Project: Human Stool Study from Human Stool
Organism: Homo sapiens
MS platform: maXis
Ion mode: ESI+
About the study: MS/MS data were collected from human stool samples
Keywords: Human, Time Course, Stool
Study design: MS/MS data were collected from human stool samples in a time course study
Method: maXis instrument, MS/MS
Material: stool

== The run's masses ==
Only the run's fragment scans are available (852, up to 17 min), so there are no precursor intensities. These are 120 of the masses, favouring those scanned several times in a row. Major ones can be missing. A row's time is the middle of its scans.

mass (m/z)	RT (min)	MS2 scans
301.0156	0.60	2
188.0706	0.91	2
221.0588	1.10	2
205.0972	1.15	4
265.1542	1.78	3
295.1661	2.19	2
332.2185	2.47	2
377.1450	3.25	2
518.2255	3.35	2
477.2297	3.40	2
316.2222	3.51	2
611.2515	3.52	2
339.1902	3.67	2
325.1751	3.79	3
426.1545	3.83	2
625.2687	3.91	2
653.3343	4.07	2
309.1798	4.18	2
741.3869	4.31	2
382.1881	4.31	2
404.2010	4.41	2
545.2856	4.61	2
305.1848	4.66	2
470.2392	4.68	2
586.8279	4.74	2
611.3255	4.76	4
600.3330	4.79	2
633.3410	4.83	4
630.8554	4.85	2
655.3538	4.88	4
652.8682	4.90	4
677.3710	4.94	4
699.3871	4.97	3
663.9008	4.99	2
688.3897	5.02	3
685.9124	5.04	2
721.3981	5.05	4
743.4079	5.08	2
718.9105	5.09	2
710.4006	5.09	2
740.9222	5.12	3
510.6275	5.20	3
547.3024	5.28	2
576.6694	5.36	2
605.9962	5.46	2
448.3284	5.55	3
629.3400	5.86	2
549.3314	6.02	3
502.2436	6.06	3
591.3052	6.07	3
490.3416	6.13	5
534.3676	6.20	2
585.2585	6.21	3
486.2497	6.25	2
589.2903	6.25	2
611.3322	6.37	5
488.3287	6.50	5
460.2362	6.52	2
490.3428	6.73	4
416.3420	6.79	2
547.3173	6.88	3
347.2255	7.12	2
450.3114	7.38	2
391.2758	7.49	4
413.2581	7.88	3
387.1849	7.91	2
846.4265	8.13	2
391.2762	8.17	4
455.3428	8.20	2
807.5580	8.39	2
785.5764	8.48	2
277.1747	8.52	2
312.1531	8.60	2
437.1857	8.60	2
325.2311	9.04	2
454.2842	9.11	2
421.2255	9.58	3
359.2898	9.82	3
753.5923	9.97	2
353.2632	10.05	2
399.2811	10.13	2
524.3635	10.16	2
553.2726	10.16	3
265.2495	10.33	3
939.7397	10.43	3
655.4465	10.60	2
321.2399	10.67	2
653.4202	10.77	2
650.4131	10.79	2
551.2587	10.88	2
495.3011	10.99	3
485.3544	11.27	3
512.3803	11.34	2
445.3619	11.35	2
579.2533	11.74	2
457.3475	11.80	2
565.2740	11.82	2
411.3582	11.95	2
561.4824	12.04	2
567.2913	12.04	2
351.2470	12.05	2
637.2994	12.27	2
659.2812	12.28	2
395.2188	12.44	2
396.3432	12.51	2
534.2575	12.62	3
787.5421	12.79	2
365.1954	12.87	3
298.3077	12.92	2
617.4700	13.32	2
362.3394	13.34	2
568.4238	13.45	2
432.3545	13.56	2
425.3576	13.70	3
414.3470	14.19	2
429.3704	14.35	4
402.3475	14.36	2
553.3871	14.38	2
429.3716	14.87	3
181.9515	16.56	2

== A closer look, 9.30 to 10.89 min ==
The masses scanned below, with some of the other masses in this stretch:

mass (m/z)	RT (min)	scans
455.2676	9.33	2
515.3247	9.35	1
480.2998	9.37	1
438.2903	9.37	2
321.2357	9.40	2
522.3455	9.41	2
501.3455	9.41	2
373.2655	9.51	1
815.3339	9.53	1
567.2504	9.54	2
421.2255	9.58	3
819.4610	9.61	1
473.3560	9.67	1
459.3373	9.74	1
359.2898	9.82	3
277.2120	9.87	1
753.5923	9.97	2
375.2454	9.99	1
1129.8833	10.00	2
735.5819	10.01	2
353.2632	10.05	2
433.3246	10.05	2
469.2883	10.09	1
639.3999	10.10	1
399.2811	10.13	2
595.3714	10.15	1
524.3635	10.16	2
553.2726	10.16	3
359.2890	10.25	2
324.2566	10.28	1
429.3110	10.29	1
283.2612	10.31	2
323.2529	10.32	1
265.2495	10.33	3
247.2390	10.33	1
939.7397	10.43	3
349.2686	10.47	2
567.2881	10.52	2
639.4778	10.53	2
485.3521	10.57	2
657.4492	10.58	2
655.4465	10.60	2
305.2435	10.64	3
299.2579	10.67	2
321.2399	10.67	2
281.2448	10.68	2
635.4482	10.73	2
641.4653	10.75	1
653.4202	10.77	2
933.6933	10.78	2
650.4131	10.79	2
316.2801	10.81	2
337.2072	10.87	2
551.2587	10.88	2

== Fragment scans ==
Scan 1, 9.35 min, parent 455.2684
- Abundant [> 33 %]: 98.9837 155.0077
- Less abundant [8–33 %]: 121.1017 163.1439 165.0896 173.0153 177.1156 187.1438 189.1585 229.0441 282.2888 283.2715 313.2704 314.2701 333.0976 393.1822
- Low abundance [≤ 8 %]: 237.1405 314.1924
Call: Small ions: 121.1017 C9H13+.

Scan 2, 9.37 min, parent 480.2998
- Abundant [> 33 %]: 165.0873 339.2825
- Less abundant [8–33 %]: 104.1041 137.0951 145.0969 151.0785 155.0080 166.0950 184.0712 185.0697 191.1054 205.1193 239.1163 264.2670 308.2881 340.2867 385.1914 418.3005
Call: Losses from the precursor: C2H8NO4P to 339.2825.

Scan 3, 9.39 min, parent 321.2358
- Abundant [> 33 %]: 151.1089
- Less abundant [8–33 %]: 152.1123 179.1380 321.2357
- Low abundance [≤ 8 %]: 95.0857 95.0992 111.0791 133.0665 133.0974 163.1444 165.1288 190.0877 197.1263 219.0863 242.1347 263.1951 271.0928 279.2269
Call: Candidate ion formulas, none certain: C15H33N2O5+ 0.09.

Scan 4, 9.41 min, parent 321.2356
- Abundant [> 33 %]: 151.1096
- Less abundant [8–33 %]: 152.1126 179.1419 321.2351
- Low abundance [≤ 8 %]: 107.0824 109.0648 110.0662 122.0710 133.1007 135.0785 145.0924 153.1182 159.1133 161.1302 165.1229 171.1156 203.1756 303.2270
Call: Candidate ion formulas, none certain: C15H33N2O5+ 0.12.

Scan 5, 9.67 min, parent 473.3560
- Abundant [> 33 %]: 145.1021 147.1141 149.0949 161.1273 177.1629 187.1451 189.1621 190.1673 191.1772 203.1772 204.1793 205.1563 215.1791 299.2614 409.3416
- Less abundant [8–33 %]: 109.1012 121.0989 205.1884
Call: Losses from the precursor: CH2O2 + H2O to 409.3416. Candidate ion formulas, none certain: C25H49N2O6+ 0.11.

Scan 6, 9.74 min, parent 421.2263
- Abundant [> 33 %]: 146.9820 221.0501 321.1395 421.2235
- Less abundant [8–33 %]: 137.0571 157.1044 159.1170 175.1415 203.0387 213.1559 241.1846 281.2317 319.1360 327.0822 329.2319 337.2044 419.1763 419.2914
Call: Unknown.

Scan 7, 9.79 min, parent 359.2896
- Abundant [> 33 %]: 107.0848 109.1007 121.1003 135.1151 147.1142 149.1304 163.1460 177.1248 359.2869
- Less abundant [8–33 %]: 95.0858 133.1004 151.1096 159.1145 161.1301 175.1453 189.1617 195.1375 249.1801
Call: The ion is C24H39O2+. This scan alone may not settle the call.

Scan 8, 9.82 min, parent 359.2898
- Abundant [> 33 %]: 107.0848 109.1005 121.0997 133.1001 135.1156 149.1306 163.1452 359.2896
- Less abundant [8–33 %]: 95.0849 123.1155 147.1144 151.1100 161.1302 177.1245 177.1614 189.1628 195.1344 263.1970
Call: [M+H-H2O]+ of C24H40O3; probably Lithocholic acid, CC(CCC(=O)O)C1CCC2C3CCC4CC(O)CCC4(C)C3CCC12C or a near isomer. Likely class: Steroids and steroid derivatives. This scan alone may not settle the call.
Peaks: m/z 95.0849 C7H11+; m/z 107.0848 C8H11+; m/z 109.1005 C8H13+; m/z 121.0997 C9H13+; m/z 123.1155 C9H15+; m/z 133.1001 C10H13+; m/z 135.1156 C10H15+; m/z 149.1306 C11H17+; m/z 151.1100 C10H15O+; m/z 189.1628 C14H21+
Ranked candidates: Lithocholic acid, CC(CCC(=O)O)C1CCC2C3CCC4CC(O)CCC4(C)C3CCC12C as [M+H-H2O]+ (0.43); CC(CCC(=O)O)C1CCC2C3C=CC4CCCCC4(C)C3CCC12C as [M+H]+ (0.05); CC(CCC(=O)O)C1CCC2C3CCC4CCCC(O)C4(C)C3CCC12C as [M+H-H2O]+ (0.05); CC(CCC(=O)O)C1CCC2C3CC(O)C4CCCCC4(C)C3CCC12C as [M+H-H2O]+ (0.03); none of these (0.44)

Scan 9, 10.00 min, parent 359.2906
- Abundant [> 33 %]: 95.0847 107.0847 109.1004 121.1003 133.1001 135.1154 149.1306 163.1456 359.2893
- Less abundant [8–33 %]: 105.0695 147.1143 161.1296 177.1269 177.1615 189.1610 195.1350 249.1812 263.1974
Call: [M+H-H2O]+ of C24H40O3; probably Lithocholic acid, CC(CCC(=O)O)C1CCC2C3CCC4CC(O)CCC4(C)C3CCC12C or a near isomer. Likely class: Steroids and steroid derivatives. This scan alone may not settle the call.
Peaks: m/z 95.0847 C7H11+; m/z 105.0695 C8H9+; m/z 107.0847 C8H11+; m/z 109.1004 C8H13+; m/z 121.1003 C9H13+; m/z 133.1001 C10H13+; m/z 135.1154 C10H15+; m/z 177.1269 C12H17O+
Ranked candidates: Lithocholic acid, CC(CCC(=O)O)C1CCC2C3CCC4CC(O)CCC4(C)C3CCC12C as [M+H-H2O]+ (0.39); CC(CCC(=O)O)C1CCC2C3C=CC4CCCCC4(C)C3CCC12C as [M+H]+ (0.05); CC(CCC(=O)O)C1CCC2C3CCC4CCCC(O)C4(C)C3CCC12C as [M+H-H2O]+ (0.04); CC(CCC(=O)O)C1CCC2C3CC(O)C4CCCCC4(C)C3CCC12C as [M+H-H2O]+ (0.03); none of these (0.49)

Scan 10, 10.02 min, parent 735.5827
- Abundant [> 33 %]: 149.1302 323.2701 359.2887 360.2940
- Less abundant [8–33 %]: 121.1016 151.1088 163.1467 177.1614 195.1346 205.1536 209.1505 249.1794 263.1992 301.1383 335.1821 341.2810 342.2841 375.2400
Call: Ion formula probably C48H79O5+. This scan alone may not settle the call. Some main peaks are unassigned, so the spectrum may be mixed.

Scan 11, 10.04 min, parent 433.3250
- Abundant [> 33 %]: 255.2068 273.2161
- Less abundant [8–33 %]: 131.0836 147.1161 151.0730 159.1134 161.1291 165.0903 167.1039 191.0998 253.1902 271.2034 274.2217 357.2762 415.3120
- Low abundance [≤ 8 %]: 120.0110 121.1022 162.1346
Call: Losses from the precursor: H2O to 415.3120. Small ions: 121.1022 C9H13+.

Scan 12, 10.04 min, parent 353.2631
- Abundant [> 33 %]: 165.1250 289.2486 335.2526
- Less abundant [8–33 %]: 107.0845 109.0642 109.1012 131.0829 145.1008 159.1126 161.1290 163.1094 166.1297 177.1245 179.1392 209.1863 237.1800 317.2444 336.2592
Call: Losses from the precursor: H2O to 335.2526, 2 H2O to 317.2444, CH2O2 + H2O to 289.2486. Candidate ion formulas, none certain: C16H37N2O6+ 0.11.

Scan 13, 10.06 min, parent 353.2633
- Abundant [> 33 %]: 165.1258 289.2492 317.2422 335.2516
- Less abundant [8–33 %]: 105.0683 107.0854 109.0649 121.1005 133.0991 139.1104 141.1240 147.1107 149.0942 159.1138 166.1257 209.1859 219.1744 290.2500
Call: Losses from the precursor: H2O to 335.2516, 2 H2O to 317.2422, CH2O2 + H2O to 289.2492.

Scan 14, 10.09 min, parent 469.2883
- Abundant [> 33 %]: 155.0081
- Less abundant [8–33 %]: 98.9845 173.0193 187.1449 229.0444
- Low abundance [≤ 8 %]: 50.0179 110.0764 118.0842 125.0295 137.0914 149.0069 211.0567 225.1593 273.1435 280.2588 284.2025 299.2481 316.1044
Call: Ion formula probably C22H46O8P+. This scan alone may not settle the call. Some main peaks are unassigned, so the spectrum may be mixed.

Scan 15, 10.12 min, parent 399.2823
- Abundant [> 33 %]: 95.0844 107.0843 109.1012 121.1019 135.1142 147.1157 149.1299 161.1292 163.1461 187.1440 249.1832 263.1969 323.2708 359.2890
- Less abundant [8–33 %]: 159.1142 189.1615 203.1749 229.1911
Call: [M+Na]+ of C24H40O3; probably Lithocholic acid, CC(CCC(=O)O)C1CCC2C3CCC4CC(O)CCC4(C)C3CCC12C or a near isomer. This scan alone may not settle the call.
Peaks: m/z 109.1012 C8H13+; m/z 121.1019 C9H13+; m/z 263.1969 C15H28NaO2+
Ranked candidates for C24H40O3 [M+Na]+: Lithocholic acid, CC(CCC(=O)O)C1CCC2C3CCC4CC(O)CCC4(C)C3CCC12C (0.41); CC(CCC(=O)O)C1CCC2C3CCC4CCCCC4(C)C3C(O)CC12C (0.08); 7alpha-Hydroxy-5beta-cholan-24-oic Acid, CC(CCC(=O)O)C1CCC2C3C(O)CC4CCCCC4(C)C3CCC12C (0.07); CC(CCC(=O)O)C1CCC2C3CC(O)C4CCCCC4(C)C3CCC12C (0.03); CC(CCC(=O)O)C1CCC2C3CCC4CC(O)CCC4C3CCCC12C (0.03); none of these (0.38)

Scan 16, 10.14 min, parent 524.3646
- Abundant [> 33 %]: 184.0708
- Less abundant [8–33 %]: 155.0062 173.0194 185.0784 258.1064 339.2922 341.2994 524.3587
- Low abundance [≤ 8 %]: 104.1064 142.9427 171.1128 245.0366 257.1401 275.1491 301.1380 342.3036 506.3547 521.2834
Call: The ion is C26H55NO7P+. This scan alone may not settle the call.

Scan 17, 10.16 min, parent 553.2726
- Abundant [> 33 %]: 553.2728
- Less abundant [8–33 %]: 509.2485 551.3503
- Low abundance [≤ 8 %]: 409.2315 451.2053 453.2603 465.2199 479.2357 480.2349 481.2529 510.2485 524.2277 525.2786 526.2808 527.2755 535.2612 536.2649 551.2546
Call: Losses from the precursor: H2O to 535.2612, CO to 525.2786.

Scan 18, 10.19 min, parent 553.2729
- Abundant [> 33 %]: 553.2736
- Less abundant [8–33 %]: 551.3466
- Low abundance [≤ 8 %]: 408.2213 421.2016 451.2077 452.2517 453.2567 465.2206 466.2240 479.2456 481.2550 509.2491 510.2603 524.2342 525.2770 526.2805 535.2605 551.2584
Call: Losses from the precursor: H2O to 535.2605, CO to 525.2770.

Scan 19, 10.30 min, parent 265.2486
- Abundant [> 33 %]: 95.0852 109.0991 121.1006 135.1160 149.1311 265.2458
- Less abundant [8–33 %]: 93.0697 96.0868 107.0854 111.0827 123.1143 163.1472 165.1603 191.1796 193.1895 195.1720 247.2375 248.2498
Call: Ion formula probably C16H34NaO+. This ion alone may not settle the call.

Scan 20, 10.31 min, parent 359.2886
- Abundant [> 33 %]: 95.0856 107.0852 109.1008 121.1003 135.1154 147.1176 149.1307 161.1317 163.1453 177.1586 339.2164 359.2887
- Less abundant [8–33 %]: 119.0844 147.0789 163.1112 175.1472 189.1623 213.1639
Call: Candidate ion formulas, none certain: C19H39N2O4+ 0.39.

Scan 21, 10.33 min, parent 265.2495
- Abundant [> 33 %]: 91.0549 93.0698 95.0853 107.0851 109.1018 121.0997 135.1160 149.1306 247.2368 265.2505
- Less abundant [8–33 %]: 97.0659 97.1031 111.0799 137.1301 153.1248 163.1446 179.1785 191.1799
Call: The ion is C18H33O+. Likely class: Fatty Acyls.
Peaks: m/z 91.0549 C7H7+; m/z 93.0698 C7H9+; m/z 95.0853 C7H11+; m/z 97.0659 C6H9O+; m/z 107.0851 C8H11+; m/z 109.1018 C8H13+; m/z 111.0799 C7H11O+; m/z 121.0997 C9H13+; m/z 135.1160 C10H15+; m/z 149.1306 C11H17+; m/z 179.1785 C13H23+ (C5H10O lost); m/z 191.1799 C14H23+ (C4H10O lost); m/z 265.2505 C18H33O+ (precursor)

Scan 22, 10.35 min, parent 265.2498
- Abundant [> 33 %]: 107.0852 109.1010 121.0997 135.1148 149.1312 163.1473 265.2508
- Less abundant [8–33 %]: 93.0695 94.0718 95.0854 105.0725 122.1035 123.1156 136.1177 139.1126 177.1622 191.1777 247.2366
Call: Ion formula probably C18H33O+.
Peaks: m/z 93.0695 C7H9+; m/z 95.0854 C7H11+; m/z 107.0852 C8H11+; m/z 109.1010 C8H13+; m/z 121.0997 C9H13+; m/z 123.1156 C9H15+; m/z 139.1126 C9H15O+; m/z 149.1312 C11H17+; m/z 163.1473 C12H19+; m/z 177.1622 C13H21+ (C5H12O lost); m/z 191.1777 C14H23+ (C4H10O lost); m/z 265.2508 C18H33O+ (precursor)

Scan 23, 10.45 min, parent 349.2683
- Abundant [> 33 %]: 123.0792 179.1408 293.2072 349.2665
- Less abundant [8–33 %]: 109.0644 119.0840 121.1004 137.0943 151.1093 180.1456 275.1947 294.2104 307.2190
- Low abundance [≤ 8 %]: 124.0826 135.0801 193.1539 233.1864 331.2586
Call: Losses from the precursor: C4H8 to 293.2072. Candidate ion formulas, none certain: C17H37N2O5+ 0.14.

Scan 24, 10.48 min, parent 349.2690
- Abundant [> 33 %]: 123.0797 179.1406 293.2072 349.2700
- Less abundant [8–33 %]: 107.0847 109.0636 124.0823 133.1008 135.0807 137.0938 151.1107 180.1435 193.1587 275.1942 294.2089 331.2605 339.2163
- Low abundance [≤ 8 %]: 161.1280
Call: The ion is C22H37O3+. This scan alone may not settle the call. Some main peaks are unassigned, so the spectrum may be mixed.

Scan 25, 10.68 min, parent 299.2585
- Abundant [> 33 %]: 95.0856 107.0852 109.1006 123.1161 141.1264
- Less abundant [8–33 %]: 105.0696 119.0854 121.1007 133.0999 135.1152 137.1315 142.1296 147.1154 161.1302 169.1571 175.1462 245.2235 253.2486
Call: [M+H]+ of C18H34O3; best candidate, uncertain: 10-Oxooctadecanoic acid, CCCCCCCCC(=O)CCCCCCCCC(=O)O. This scan alone may not settle the call.
Peaks: m/z 95.0856 C7H11+; m/z 105.0696 C8H9+; m/z 107.0852 C8H11+; m/z 109.1006 C8H13+; m/z 119.0854 C9H11+; m/z 121.1007 C9H13+; m/z 123.1161 C9H15+; m/z 133.0999 C10H13+; m/z 135.1152 C10H15+; m/z 137.1315 C10H17+; m/z 141.1264 C9H17O+; m/z 147.1154 C11H15+; m/z 169.1571 C11H21O+
Ranked candidates for C18H34O3 [M+H]+: 10-Oxooctadecanoic acid, CCCCCCCCC(=O)CCCCCCCCC(=O)O (0.57); FA 18:1+1O, CCCCCCCCC1OC1CCCCCCCC(=O)O (0.03); none of these (0.40)

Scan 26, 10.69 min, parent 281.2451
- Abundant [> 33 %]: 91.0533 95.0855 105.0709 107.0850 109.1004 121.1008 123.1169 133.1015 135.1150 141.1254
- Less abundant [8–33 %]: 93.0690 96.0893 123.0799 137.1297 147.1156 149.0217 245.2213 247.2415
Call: The ion is C18H33O2+. This scan alone may not settle the call.
Peaks: m/z 91.0533 C7H7+; m/z 93.0690 C7H9+; m/z 95.0855 C7H11+; m/z 105.0709 C8H9+; m/z 107.0850 C8H11+; m/z 109.1004 C8H13+; m/z 121.1008 C9H13+; m/z 123.0799 C8H11O+; m/z 123.1169 C9H15+; m/z 133.1015 C10H13+; m/z 135.1150 C10H15+; m/z 147.1156 C11H15+

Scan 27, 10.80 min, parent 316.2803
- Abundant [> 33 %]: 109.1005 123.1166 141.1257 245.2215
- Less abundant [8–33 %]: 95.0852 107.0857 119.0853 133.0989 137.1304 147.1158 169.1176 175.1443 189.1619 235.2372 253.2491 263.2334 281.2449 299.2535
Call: Ion formula probably C18H38NO3+. This scan alone may not settle the call.
Peaks: m/z 95.0852 C7H11+; m/z 107.0857 C8H11+; m/z 109.1005 C8H13+; m/z 119.0853 C9H11+; m/z 123.1166 C9H15+; m/z 141.1257 C9H17O+; m/z 147.1158 C11H15+; m/z 281.2449 C18H33O2+ (H2O + NH3 lost)

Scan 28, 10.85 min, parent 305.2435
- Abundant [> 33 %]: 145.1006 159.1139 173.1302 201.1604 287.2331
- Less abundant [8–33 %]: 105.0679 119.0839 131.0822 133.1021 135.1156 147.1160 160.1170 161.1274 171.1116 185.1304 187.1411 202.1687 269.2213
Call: The ion is C20H33O2+. This scan alone may not settle the call. Some main peaks are unassigned, so the spectrum may be mixed.

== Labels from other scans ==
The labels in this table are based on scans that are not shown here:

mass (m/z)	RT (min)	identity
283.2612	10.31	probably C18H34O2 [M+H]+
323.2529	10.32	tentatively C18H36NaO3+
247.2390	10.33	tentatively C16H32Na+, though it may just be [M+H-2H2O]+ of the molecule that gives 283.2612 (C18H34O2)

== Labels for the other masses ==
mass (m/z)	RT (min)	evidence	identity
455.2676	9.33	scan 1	unassigned
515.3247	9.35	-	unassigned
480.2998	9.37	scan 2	unassigned
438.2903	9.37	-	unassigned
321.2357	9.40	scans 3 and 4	unassigned
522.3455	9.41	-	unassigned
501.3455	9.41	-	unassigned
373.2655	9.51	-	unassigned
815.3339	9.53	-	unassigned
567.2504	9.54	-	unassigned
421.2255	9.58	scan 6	unassigned
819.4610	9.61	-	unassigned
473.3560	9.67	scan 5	unassigned
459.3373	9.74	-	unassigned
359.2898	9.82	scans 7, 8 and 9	likely Lithocholic acid or an isomer, C24H40O3 [M+H-H2O]+
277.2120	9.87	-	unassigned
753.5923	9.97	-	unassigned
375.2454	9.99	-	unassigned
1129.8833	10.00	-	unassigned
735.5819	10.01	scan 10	tentatively C48H79O5+ (the spectrum may be mixed)
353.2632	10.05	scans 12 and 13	unassigned
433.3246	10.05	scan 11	unassigned
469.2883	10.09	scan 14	tentatively C22H46O8P+ (the spectrum may be mixed)
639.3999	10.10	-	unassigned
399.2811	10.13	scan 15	likely Lithocholic acid or an isomer, C24H40O3 [M+Na]+
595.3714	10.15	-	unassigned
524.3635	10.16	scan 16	probably C26H55NO7P+
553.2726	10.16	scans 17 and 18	unassigned
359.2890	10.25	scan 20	unassigned
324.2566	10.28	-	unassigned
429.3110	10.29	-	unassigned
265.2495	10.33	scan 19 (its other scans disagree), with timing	tentatively C16H34NaO+, though it may just be [M+H-H2O]+ of the molecule that gives 283.2612 (C18H34O2)
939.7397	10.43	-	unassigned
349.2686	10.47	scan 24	probably C22H37O3+ (the spectrum may be mixed)
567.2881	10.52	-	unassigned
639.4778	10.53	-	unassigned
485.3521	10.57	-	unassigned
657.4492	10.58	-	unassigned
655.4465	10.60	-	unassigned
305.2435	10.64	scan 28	probably C20H33O2+ (the spectrum may be mixed)
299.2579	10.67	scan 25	tentatively 10-Oxooctadecanoic acid, C18H34O3 [M+H]+
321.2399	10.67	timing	probably [M+Na]+ of the molecule that gives 299.2579 (tentatively 10-Oxooctadecanoic acid)
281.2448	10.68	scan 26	probably C18H33O2+
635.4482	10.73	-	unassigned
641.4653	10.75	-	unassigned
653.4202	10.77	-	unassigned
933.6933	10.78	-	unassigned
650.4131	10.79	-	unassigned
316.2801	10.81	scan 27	tentatively C18H38NO3+
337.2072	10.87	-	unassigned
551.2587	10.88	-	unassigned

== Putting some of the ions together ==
- At 10.67 min, 2 masses probably come from one molecule, tentatively 10-Oxooctadecanoic acid (C18H34O3): 299.2579 [M+H]+ and 321.2399 [M+Na]+.